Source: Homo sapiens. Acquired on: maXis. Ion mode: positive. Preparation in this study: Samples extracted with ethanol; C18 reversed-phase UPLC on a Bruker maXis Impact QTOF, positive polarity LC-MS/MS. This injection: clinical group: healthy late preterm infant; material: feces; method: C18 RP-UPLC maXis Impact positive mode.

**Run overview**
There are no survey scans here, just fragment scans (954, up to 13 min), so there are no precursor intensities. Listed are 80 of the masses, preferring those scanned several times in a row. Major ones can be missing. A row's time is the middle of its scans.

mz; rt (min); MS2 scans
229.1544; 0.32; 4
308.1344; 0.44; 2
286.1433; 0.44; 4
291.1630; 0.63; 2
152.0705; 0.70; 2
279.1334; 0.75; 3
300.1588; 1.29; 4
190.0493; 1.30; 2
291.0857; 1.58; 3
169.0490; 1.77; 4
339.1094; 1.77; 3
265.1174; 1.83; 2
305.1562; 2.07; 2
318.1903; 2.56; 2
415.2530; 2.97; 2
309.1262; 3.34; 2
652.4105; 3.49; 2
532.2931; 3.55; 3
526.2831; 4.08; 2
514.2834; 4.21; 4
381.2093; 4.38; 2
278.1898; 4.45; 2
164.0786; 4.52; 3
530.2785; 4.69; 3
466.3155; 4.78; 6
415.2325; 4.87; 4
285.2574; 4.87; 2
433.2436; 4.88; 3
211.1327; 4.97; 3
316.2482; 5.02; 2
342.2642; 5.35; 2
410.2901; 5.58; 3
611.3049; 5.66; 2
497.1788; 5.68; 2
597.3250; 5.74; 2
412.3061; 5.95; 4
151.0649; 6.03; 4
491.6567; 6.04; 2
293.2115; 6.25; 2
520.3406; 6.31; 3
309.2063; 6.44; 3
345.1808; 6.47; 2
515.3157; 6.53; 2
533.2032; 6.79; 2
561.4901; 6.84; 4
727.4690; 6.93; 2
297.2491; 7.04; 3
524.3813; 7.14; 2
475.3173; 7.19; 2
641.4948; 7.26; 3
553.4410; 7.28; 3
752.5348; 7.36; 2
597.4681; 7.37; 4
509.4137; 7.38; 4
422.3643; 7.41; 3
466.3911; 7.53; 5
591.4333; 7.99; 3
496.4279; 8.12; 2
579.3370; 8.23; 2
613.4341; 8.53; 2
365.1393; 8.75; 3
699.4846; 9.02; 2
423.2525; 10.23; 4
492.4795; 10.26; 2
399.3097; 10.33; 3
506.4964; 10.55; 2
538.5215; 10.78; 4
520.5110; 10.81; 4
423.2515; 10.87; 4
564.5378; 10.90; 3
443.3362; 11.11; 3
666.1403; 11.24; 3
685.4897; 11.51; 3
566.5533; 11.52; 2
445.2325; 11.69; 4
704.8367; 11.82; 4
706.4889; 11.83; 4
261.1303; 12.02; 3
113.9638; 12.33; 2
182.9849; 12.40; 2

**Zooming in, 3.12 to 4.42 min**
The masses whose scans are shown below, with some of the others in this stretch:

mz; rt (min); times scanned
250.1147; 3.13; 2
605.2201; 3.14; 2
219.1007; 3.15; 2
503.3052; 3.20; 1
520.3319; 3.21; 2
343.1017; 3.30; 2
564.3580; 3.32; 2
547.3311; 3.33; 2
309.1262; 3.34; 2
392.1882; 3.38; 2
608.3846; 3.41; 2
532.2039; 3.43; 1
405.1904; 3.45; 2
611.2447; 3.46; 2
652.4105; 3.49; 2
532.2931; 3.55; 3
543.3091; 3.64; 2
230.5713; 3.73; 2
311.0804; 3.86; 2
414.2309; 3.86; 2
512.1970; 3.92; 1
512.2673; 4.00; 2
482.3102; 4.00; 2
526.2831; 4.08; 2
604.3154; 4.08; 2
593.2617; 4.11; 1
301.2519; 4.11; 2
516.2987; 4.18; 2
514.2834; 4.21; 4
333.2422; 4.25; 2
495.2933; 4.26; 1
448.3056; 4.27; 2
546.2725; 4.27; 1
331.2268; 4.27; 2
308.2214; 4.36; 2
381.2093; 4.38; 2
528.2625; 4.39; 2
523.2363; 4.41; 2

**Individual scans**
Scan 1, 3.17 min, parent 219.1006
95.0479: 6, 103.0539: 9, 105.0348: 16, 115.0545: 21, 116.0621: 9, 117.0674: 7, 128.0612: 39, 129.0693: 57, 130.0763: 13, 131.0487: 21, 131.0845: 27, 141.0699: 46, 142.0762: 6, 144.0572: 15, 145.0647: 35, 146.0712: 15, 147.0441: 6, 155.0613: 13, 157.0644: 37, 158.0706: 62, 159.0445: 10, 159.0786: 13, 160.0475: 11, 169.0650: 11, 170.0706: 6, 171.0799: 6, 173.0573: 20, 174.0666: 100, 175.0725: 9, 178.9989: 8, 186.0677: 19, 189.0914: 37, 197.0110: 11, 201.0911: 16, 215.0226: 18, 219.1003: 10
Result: Ion formula C13H15O3+; adduct and structure open. Estimated probability 1.00.
Peak assignments: m/z 219.1003 C13H15O3+ precursor | m/z 201.0911 C13H13O2+ (loss of H2O) | m/z 189.0914 C12H13O2+ (loss of CH2O) | m/z 171.0799 C12H11O+ (loss of CH4O2) | m/z 169.0650 C12H9O+ | m/z 159.0445 C10H7O2+ (loss of C3H8O) | m/z 157.0644 C11H9O+ (loss of C2H6O2) | m/z 147.0441 C9H7O2+ (loss of C4H8O) | m/z 145.0647 C10H9O+ (loss of C3H6O2) | m/z 141.0699 C11H9+ (loss of C2H6O3) | m/z 131.0845 C10H11+ (loss of C3H4O3) | m/z 131.0487 C9H7O+ (loss of C4H8O2) | m/z 129.0693 C10H9+ (loss of C3H6O3) | m/z 115.0545 C9H7+ | m/z 105.0348 C7H5O+ | m/z 103.0539 C8H7+ | m/z 95.0479 C6H7O+
Chance of each structure for C13H16O4 [M+H-H2O]+: COc1cc(C2OCC3COCC32)ccc1O, p=23% | COc1ccc(C2OCC3COCC32)cc1O, p=9% | COc1cc(C23COCC2COC3)ccc1O, p=4% | other, p=64%

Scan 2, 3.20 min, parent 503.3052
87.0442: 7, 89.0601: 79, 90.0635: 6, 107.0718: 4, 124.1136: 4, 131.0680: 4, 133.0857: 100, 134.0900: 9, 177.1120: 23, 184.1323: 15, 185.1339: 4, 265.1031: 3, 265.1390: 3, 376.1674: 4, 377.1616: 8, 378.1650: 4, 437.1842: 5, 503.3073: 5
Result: C22H46O12, seen as [M+H]+; assigned to undecaethylene glycol, OCCOCCOCCOCCOCCOCCOCCOCCOCCOCCOCCO. Estimated probability 0.92. Class: Organooxygen compounds.
Peak assignments: m/z 503.3073 C22H47O12+ precursor | m/z 177.1120 C8H17O4+ | m/z 133.0857 C6H13O3+ | m/z 89.0601 C4H9O2+ | m/z 87.0442 C4H7O2+
Chance of each structure for C22H46O12 [M+H]+: undecaethylene glycol, OCCOCCOCCOCCOCCOCCOCCOCCOCCOCCOCCO, p=92% | other, p=8%

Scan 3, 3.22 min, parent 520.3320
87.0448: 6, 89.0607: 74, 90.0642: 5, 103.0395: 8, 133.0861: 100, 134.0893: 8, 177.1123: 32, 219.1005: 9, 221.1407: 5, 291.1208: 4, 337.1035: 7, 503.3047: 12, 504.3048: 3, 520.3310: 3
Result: Appears at about the same time as scan 2, and the two masses fit one molecule, C22H46O12, as [M+H]+ there and [M+NH4]+ here. C22H46O12, seen as [M+NH4]+; assigned to undecaethylene glycol, OCCOCCOCCOCCOCCOCCOCCOCCOCCOCCOCCO. Estimated probability 0.93. Class: Organooxygen compounds.
Peak assignments: m/z 520.3310 C22H50NO12+ precursor | m/z 503.3047 C22H47O12+ (loss of NH3) | m/z 219.1005 C13H15O3+ | m/z 177.1123 C8H17O4+ | m/z 133.0861 C6H13O3+ | m/z 103.0395 C4H7O3+ | m/z 89.0607 C4H9O2+ | m/z 87.0448 C4H7O2+
Chance of each structure for C22H46O12 [M+NH4]+: undecaethylene glycol, OCCOCCOCCOCCOCCOCCOCCOCCOCCOCCOCCO, p=93% | other, p=7%

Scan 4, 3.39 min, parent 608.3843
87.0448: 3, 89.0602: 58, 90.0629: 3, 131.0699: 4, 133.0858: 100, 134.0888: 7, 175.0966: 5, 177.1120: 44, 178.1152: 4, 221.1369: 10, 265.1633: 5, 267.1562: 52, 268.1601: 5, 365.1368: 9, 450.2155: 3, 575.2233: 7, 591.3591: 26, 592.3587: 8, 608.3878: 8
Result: [M+NH4]+ of C26H54O14, probably HO-PEG13-OH, OCCOCCOCCOCCOCCOCCOCCOCCOCCOCCOCCOCCOCCO. Estimated probability 0.72. Class: Organooxygen compounds.
Peak assignments: m/z 608.3878 C26H58NO14+ precursor | m/z 592.3587 C25H54NO14+ (loss of CH4) | m/z 591.3591 C26H55O14+ (loss of NH3) | m/z 265.1633 C12H25O6+ | m/z 221.1369 C10H21O5+ | m/z 177.1120 C8H17O4+ | m/z 175.0966 C8H15O4+ | m/z 133.0858 C6H13O3+ | m/z 89.0602 C4H9O2+
Chance of each structure for C26H54O14 [M+NH4]+: HO-PEG13-OH, OCCOCCOCCOCCOCCOCCOCCOCCOCCOCCOCCOCCOCCO, p=72% | other, p=28%

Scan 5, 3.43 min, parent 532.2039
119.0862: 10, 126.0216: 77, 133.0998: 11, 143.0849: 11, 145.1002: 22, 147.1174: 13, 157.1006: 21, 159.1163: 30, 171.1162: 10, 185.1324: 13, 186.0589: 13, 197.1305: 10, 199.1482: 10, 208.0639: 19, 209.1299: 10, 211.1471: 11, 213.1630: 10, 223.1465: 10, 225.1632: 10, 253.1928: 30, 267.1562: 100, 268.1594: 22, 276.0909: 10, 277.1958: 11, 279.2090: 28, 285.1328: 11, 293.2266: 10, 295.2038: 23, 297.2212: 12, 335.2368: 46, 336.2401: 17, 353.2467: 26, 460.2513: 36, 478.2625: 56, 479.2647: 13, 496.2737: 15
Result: Fragments with one fitting formula: 147.1174 C11H15+, 119.0862 C9H11+. No confident formula. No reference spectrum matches.

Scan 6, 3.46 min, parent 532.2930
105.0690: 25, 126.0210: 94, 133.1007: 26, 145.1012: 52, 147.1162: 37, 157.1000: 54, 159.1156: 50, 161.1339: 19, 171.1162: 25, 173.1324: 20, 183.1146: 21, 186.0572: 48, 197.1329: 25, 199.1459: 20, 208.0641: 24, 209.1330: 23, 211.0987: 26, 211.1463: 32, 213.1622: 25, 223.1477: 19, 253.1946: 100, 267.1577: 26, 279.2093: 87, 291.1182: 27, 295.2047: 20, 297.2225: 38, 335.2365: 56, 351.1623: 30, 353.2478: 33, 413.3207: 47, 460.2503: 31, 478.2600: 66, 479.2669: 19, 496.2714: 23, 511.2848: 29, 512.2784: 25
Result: Ion C26H46NO8S+, likely [M+H]+ of C26H45NO8S; structure open. Estimated probability 0.79. Class: Steroids and steroid derivatives. A better scan would help confirm this.
Peak assignments: m/z 496.2714 C26H42NO6S+ (loss of 2 H2O) | m/z 479.2669 C23H43O8S+ (loss of C3H3N) | m/z 478.2600 C26H40NO5S+ (loss of 3 H2O) | m/z 460.2503 C26H38NO4S+ | m/z 353.2478 C24H33O2+ | m/z 335.2365 C24H31O+ | m/z 297.2225 C18H33OS+ | m/z 279.2093 C21H27+ | m/z 267.1577 C15H23O4+ | m/z 253.1946 C19H25+ | m/z 223.1477 C17H19+ | m/z 213.1622 C16H21+ | m/z 211.0987 C8H19O4S+ | m/z 209.1330 C16H17+ | m/z 208.0641 C7H14NO4S+ | m/z 197.1329 C15H17+ | m/z 186.0572 C8H12NO2S+ | m/z 173.1324 C13H17+ | m/z 171.1162 C13H15+ | m/z 161.1339 C12H17+ | m/z 159.1156 C12H15+ | m/z 157.1000 C12H13+ | m/z 147.1162 C11H15+ | m/z 145.1012 C11H13+ | m/z 133.1007 C10H13+ | m/z 126.0210 C2H8NO3S+ | m/z 105.0690 C8H9+

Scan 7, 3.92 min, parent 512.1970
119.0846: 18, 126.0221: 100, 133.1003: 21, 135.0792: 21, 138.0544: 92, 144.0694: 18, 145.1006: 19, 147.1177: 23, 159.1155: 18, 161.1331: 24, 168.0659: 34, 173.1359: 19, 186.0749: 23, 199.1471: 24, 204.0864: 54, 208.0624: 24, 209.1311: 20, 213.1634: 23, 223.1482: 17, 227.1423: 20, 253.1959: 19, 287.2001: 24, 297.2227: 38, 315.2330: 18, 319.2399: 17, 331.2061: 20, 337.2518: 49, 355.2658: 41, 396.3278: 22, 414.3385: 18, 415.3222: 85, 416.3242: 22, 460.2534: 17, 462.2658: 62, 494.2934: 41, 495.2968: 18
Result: Best ion formula, uncertain: C20H34NO14+. Some main peaks are unassigned, so the spectrum may be mixed.

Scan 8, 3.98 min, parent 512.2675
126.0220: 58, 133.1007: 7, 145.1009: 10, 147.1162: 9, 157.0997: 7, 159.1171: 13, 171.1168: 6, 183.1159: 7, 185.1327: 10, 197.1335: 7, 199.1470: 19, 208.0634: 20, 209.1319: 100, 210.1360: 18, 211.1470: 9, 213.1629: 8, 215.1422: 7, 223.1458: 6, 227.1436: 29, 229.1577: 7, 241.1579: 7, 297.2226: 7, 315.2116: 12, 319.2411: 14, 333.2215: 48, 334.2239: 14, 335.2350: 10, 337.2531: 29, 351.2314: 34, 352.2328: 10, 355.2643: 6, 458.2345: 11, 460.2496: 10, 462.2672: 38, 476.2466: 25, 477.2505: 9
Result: Ion formula C26H42NO7S+; adduct and structure open. Estimated probability 0.99. Class: Steroids and steroid derivatives.
Peak assignments: m/z 476.2466 C26H38NO5S+ (loss of 2 H2O) | m/z 458.2345 C26H36NO4S+ (loss of 3 H2O) | m/z 351.2314 C24H31O2+ | m/z 337.2531 C24H33O+ | m/z 335.2350 C24H31O+ | m/z 333.2215 C24H29O+ | m/z 319.2411 C24H31+ | m/z 241.1579 C17H21O+ | m/z 229.1577 C16H21O+ | m/z 227.1436 C16H19O+ | m/z 215.1422 C15H19O+ | m/z 213.1629 C16H21+ | m/z 211.1470 C16H19+ | m/z 209.1319 C16H17+ | m/z 208.0634 C7H14NO4S+ | m/z 199.1470 C15H19+ | m/z 197.1335 C15H17+ | m/z 185.1327 C14H17+ | m/z 183.1159 C14H15+ | m/z 171.1168 C13H15+ | m/z 159.1171 C12H15+ | m/z 147.1162 C11H15+ | m/z 145.1009 C11H13+ | m/z 133.1007 C10H13+ | m/z 126.0220 C2H8NO3S+

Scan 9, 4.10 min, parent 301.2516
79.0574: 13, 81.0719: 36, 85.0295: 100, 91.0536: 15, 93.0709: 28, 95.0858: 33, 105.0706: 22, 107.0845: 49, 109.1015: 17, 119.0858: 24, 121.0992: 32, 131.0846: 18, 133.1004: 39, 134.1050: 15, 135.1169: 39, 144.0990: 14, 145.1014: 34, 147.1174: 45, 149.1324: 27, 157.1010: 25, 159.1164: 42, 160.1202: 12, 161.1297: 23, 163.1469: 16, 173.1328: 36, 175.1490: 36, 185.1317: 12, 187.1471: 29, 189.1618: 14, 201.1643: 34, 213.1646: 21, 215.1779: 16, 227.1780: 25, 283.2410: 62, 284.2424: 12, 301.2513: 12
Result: Ion formula C21H33O+; adduct and structure open. Estimated probability 1.00. Class: Steroids and steroid derivatives.
Peak assignments: m/z 301.2513 C21H33O+ precursor | m/z 283.2410 C21H31+ (loss of H2O) | m/z 227.1780 C17H23+ (loss of C4H10O) | m/z 215.1779 C16H23+ (loss of C5H10O) | m/z 213.1646 C16H21+ (loss of C5H12O) | m/z 201.1643 C15H21+ | m/z 187.1471 C14H19+ | m/z 185.1317 C14H17+ | m/z 175.1490 C13H19+ | m/z 173.1328 C13H17+ | m/z 163.1469 C12H19+ | m/z 159.1164 C12H15+ | m/z 157.1010 C12H13+ | m/z 149.1324 C11H17+ | m/z 147.1174 C11H15+ | m/z 145.1014 C11H13+ | m/z 135.1169 C10H15+ | m/z 133.1004 C10H13+ | m/z 131.0846 C10H11+ | m/z 119.0858 C9H11+ | m/z 109.1015 C8H13+ | m/z 107.0845 C8H11+ | m/z 105.0706 C8H9+ | m/z 95.0858 C7H11+ | m/z 93.0709 C7H9+ | m/z 91.0536 C7H7+

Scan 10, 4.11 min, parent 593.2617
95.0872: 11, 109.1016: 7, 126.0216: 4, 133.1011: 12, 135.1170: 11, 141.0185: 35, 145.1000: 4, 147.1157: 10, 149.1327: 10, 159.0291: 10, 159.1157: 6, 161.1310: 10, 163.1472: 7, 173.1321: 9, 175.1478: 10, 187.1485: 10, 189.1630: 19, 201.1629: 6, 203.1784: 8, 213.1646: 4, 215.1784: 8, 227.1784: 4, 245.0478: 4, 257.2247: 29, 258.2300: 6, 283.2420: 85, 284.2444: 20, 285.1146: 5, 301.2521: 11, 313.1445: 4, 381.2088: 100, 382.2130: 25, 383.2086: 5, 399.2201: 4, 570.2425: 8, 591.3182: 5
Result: Fragments with one fitting formula: 149.1327 C11H17+, 135.1170 C10H15+, 133.1011 C10H13+, 109.1016 C8H13+. No confident formula. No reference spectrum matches.

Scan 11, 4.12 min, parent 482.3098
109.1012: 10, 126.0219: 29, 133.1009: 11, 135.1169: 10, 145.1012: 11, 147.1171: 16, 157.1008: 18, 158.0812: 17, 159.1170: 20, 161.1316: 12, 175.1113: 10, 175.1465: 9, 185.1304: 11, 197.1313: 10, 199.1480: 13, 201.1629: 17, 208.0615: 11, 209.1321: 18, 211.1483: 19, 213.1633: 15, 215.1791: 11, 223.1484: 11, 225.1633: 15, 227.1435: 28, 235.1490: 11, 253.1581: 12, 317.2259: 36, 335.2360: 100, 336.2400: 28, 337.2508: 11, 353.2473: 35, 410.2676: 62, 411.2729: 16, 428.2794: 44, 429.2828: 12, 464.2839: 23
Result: Ion C26H44NO7+, likely [M+H]+ of C26H43NO7; structure open. Estimated probability 0.94. Class: Steroids and steroid derivatives.
Peak assignments: m/z 428.2794 C26H38NO4+ (loss of 3 H2O) | m/z 410.2676 C26H36NO3+ | m/z 353.2473 C24H33O2+ | m/z 337.2508 C24H33O+ | m/z 335.2360 C24H31O+ | m/z 317.2259 C24H29+ | m/z 253.1581 C18H21O+ | m/z 235.1490 C18H19+ | m/z 227.1435 C16H19O+ | m/z 225.1633 C17H21+ | m/z 223.1484 C17H19+ | m/z 215.1791 C16H23+ | m/z 213.1633 C16H21+ | m/z 211.1483 C16H19+ | m/z 209.1321 C16H17+ | m/z 208.0615 C10H10NO4+ | m/z 201.1629 C15H21+ | m/z 199.1480 C15H19+ | m/z 197.1313 C15H17+ | m/z 175.1113 C12H15O+ | m/z 161.1316 C12H17+ | m/z 159.1170 C12H15+ | m/z 158.0812 C7H12NO3+ | m/z 157.1008 C12H13+ | m/z 147.1171 C11H15+ | m/z 145.1012 C11H13+ | m/z 135.1169 C10H15+ | m/z 133.1009 C10H13+ | m/z 109.1012 C8H13+
Chance of each structure for C26H43NO7 [M+H]+: CC(CCC(=O)NCC(=O)O)C1CCC2C3C(O)CC4C(O)C(O)CCC4(C)C3CC(O)C12C, p=6% | CC(CCC(=O)NCC(=O)O)C1CCC2C3C(O)C(O)C4CC(O)CCC4(C)C3CC(O)C12C (in silico), p=5% | CC(CCC(=O)NCC(=O)O)C1CCC2C3C(O)CC4CC(O)CC(O)C4(C)C3CC(O)C12C (in silico), p=3% | other, p=86%

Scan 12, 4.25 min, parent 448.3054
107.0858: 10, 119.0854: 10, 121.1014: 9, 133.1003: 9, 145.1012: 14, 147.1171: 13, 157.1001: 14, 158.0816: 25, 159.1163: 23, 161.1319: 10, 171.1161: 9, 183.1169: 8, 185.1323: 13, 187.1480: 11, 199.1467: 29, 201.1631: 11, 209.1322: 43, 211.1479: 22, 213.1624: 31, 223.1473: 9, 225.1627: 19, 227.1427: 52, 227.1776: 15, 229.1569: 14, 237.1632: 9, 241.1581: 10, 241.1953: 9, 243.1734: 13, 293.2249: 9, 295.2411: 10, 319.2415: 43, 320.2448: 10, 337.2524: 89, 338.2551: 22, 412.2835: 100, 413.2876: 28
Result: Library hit: glycocholic acid; C26H43NO6; [M+H-H2O]+; CC(CCC(=O)NCC(=O)O)C1CCC2C3C(O)CC4CC(O)CCC4(C)C3CC(O)C12C. Compound class: Lipids and lipid-like molecules > Steroids and steroid derivatives.
Peak assignments: m/z 412.2835 C26H38NO3+ (loss of 2 H2O) | m/z 337.2524 C24H33O+ | m/z 319.2415 C24H31+ | m/z 295.2411 C22H31+ | m/z 243.1734 C17H23O+ | m/z 241.1953 C18H25+ | m/z 241.1581 C17H21O+ | m/z 237.1632 C18H21+ | m/z 229.1569 C16H21O+ | m/z 227.1776 C17H23+ | m/z 227.1427 C16H19O+ | m/z 225.1627 C17H21+ | m/z 223.1473 C17H19+ | m/z 213.1624 C16H21+ | m/z 211.1479 C16H19+ | m/z 209.1322 C16H17+ | m/z 201.1631 C15H21+ | m/z 199.1467 C15H19+ | m/z 187.1480 C14H19+ | m/z 185.1323 C14H17+ | m/z 183.1169 C14H15+ | m/z 171.1161 C13H15+ | m/z 161.1319 C12H17+ | m/z 159.1163 C12H15+ | m/z 158.0816 C7H12NO3+ | m/z 157.1001 C12H13+ | m/z 147.1171 C11H15+ | m/z 145.1012 C11H13+ | m/z 133.1003 C10H13+ | m/z 119.0854 C9H11+

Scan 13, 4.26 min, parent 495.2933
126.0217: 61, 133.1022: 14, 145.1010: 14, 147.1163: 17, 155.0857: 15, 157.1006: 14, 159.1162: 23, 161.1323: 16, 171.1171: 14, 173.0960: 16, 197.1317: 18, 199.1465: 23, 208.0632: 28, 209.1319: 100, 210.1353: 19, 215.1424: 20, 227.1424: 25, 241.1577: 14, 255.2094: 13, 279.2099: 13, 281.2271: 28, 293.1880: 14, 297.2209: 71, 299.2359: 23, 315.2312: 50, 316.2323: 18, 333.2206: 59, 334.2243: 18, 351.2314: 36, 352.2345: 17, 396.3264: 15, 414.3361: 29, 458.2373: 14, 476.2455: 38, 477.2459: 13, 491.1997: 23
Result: Neutral losses: C6H12O6 to 315.2312. Fragments with one fitting formula: 171.1171 C13H15+, 161.1323 C12H17+, 155.0857 C12H11+, 145.1010 C11H13+, 133.1022 C10H13+. No confident formula. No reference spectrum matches.

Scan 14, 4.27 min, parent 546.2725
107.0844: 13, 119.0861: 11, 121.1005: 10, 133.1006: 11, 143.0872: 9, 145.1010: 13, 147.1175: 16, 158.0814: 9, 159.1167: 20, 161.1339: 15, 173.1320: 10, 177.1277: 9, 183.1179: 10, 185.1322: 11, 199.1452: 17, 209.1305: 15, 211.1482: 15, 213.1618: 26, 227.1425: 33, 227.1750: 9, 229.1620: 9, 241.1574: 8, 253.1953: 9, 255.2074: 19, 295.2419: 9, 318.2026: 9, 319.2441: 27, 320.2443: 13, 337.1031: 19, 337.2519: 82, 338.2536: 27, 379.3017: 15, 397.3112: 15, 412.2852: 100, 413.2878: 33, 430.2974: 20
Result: Tentatively CC(CCC(=O)NCC(=O)O)C1CCC2C3C(O)CC4CC(OS(=O)(=O)O)CCC4(C)C3CC(O)C12C or a related isomer (C26H43NO9S, [M+H]+). Estimated probability 0.52. Class: Steroids and steroid derivatives.
Peak assignments: m/z 430.2974 C23H44NO4S+ | m/z 412.2852 C23H42NO3S+ | m/z 337.2519 C24H33O+ | m/z 320.2443 C16H34NO5+ | m/z 295.2419 C22H31+ | m/z 253.1953 C19H25+ | m/z 241.1574 C17H21O+ | m/z 229.1620 C13H25OS+ | m/z 227.1425 C16H19O+ | m/z 211.1482 C16H19+ | m/z 185.1322 C14H17+ | m/z 183.1179 C14H15+ | m/z 177.1277 C12H17O+ | m/z 173.1320 C13H17+ | m/z 161.1339 C12H17+ | m/z 159.1167 C12H15+ | m/z 158.0814 C7H12NO3+ | m/z 147.1175 C11H15+ | m/z 145.1010 C11H13+ | m/z 133.1006 C10H13+ | m/z 121.1005 C9H13+ | m/z 119.0861 C9H11+ | m/z 107.0844 C8H11+
Chance of each structure for C26H43NO9S [M+H]+: CC(CCC(=O)NCC(=O)O)C1CCC2C3C(O)CC4CC(OS(=O)(=O)O)CCC4(C)C3CC(O)C12C, p=19% | CC(CCC(=O)NCC(=O)O)C1CCC2C3C(OS(=O)(=O)O)CC4CC(O)CCC4(C)C3CC(O)C12C, p=6% | other, p=75%

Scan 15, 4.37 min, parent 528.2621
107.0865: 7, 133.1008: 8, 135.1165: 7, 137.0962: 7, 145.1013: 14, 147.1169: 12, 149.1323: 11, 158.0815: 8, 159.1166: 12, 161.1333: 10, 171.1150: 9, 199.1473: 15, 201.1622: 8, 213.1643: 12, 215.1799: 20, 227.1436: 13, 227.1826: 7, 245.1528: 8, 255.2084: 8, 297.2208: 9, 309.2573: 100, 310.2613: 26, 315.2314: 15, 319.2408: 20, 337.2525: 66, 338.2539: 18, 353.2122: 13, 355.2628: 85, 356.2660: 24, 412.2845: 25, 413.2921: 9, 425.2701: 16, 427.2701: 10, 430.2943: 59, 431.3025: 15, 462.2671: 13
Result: Ion C26H42NO8S+, likely [M+H]+ of C26H41NO8S; structure open. Estimated probability 0.80. Class: Steroids and steroid derivatives.
Peak assignments: m/z 430.2943 C26H40NO4+ (loss of H2O4S) | m/z 427.2701 C23H39O7+ | m/z 425.2701 C24H41O4S+ | m/z 413.2921 C23H41O6+ | m/z 355.2628 C24H35O2+ | m/z 337.2525 C24H33O+ | m/z 319.2408 C24H31+ | m/z 315.2314 C21H31O2+ | m/z 309.2573 C23H33+ | m/z 297.2208 C21H29O+ | m/z 245.1528 C16H21O2+ | m/z 227.1826 C14H27S+ | m/z 227.1436 C16H19O+ | m/z 215.1799 C16H23+ | m/z 213.1643 C16H21+ | m/z 201.1622 C15H21+ | m/z 199.1473 C15H19+ | m/z 161.1333 C12H17+ | m/z 159.1166 C12H15+ | m/z 158.0815 C7H12NO3+ | m/z 149.1323 C11H17+ | m/z 147.1169 C11H15+ | m/z 145.1013 C11H13+ | m/z 137.0962 C9H13O+ | m/z 135.1165 C10H15+ | m/z 133.1008 C10H13+ | m/z 107.0865 C8H11+
Chance of each structure for C26H41NO8S [M+H]+: CC(CCC(=O)NCC(=O)O)C1CCC2C3CCC4CC(OS(=O)(=O)O)CCC4(C)C3CC(=O)C12C (in silico), p=12% | other, p=88%

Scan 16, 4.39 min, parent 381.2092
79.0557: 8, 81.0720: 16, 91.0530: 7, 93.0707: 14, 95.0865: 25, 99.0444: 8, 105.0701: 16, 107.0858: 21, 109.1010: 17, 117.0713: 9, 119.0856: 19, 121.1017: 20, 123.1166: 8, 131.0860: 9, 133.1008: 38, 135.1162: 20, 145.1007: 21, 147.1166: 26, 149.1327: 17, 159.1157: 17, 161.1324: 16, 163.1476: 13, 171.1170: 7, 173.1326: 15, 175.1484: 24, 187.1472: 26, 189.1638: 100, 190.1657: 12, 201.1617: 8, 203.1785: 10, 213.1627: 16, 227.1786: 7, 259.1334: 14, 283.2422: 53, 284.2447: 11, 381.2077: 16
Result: Best ion formula, uncertain: C21H33O4S+. Estimated probability 0.74. Class: Steroids and steroid derivatives.
Peak assignments: m/z 381.2077 C21H33O4S+ precursor | m/z 283.2422 C21H31+ (loss of H2O4S) | m/z 259.1334 C16H19O3+ | m/z 227.1786 C17H23+ | m/z 213.1627 C16H21+ | m/z 203.1785 C15H23+ | m/z 189.1638 C14H21+ | m/z 187.1472 C14H19+ | m/z 175.1484 C13H19+ | m/z 173.1326 C13H17+ | m/z 171.1170 C13H15+ | m/z 163.1476 C12H19+ | m/z 161.1324 C12H17+ | m/z 159.1157 C12H15+ | m/z 149.1327 C11H17+ | m/z 147.1166 C11H15+ | m/z 145.1007 C11H13+ | m/z 135.1162 C10H15+ | m/z 133.1008 C10H13+ | m/z 131.0860 C10H11+ | m/z 123.1166 C9H15+ | m/z 121.1017 C9H13+ | m/z 119.0856 C9H11+ | m/z 109.1010 C8H13+ | m/z 107.0858 C8H11+ | m/z 105.0701 C8H9+ | m/z 99.0444 C5H7O2+ | m/z 95.0865 C7H11+ | m/z 93.0707 C7H9+ | m/z 91.0530 C7H7+

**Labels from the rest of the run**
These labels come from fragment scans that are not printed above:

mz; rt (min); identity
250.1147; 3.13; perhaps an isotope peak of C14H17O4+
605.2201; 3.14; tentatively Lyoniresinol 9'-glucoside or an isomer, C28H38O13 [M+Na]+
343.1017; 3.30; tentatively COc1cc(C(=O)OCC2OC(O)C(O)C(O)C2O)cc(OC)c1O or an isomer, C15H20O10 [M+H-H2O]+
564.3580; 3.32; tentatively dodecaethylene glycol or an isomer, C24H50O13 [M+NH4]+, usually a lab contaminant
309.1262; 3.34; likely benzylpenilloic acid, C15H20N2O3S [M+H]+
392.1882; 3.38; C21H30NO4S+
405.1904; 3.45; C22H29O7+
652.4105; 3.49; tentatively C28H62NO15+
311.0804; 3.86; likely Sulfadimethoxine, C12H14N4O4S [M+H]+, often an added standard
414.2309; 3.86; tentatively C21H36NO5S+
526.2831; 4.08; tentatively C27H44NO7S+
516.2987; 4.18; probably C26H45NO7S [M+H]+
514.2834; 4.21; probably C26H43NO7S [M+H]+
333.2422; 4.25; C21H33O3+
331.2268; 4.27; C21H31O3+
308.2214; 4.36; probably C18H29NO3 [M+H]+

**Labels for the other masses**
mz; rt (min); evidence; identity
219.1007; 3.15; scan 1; C13H15O3+
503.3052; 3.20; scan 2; undecaethylene glycol, C22H46O12 [M+H]+, usually a lab contaminant
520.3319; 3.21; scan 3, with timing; probably [M+NH4]+ of the molecule that gives 503.3052 (undecaethylene glycol), usually a lab contaminant
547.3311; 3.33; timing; probably [M+H]+ of the molecule that gives 564.3580 (tentatively dodecaethylene glycol or an isomer), usually a lab contaminant
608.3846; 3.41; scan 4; likely HO-PEG13-OH, C26H54O14 [M+NH4]+, usually a lab contaminant
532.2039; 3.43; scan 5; unknown
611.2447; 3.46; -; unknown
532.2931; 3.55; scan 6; probably C26H45NO8S [M+H]+
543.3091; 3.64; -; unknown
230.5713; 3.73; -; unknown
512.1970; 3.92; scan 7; tentatively C20H34NO14+ (the spectrum may be mixed)
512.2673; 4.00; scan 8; C26H42NO7S+
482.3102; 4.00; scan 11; probably C26H43NO7 [M+H]+
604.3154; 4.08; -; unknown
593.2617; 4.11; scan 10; unknown
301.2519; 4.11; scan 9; C21H33O+
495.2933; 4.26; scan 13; unknown
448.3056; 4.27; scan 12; putatively glycocholic acid, C26H43NO6 [M+H-H2O]+
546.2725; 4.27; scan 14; tentatively CC(CCC(=O)NCC(=O)O)C1CCC2C3C(O)CC4CC(OS(=O)(=O)O)CCC4(C)C3CC(O)C12C or an isomer, C26H43NO9S [M+H]+
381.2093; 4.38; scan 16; tentatively C21H33O4S+
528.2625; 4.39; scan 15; probably C26H41NO8S [M+H]+
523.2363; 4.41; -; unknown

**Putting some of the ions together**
- At 3.20 min, 2 masses probably come from one molecule, undecaethylene glycol (C22H46O12), usually a lab contaminant: 503.3052 [M+H]+ and 520.3319 [M+NH4]+.
- At 3.32 min, 2 masses probably come from one molecule, tentatively dodecaethylene glycol or an isomer (C24H50O13), usually a lab contaminant: 564.3580 [M+NH4]+ and 547.3311 [M+H]+.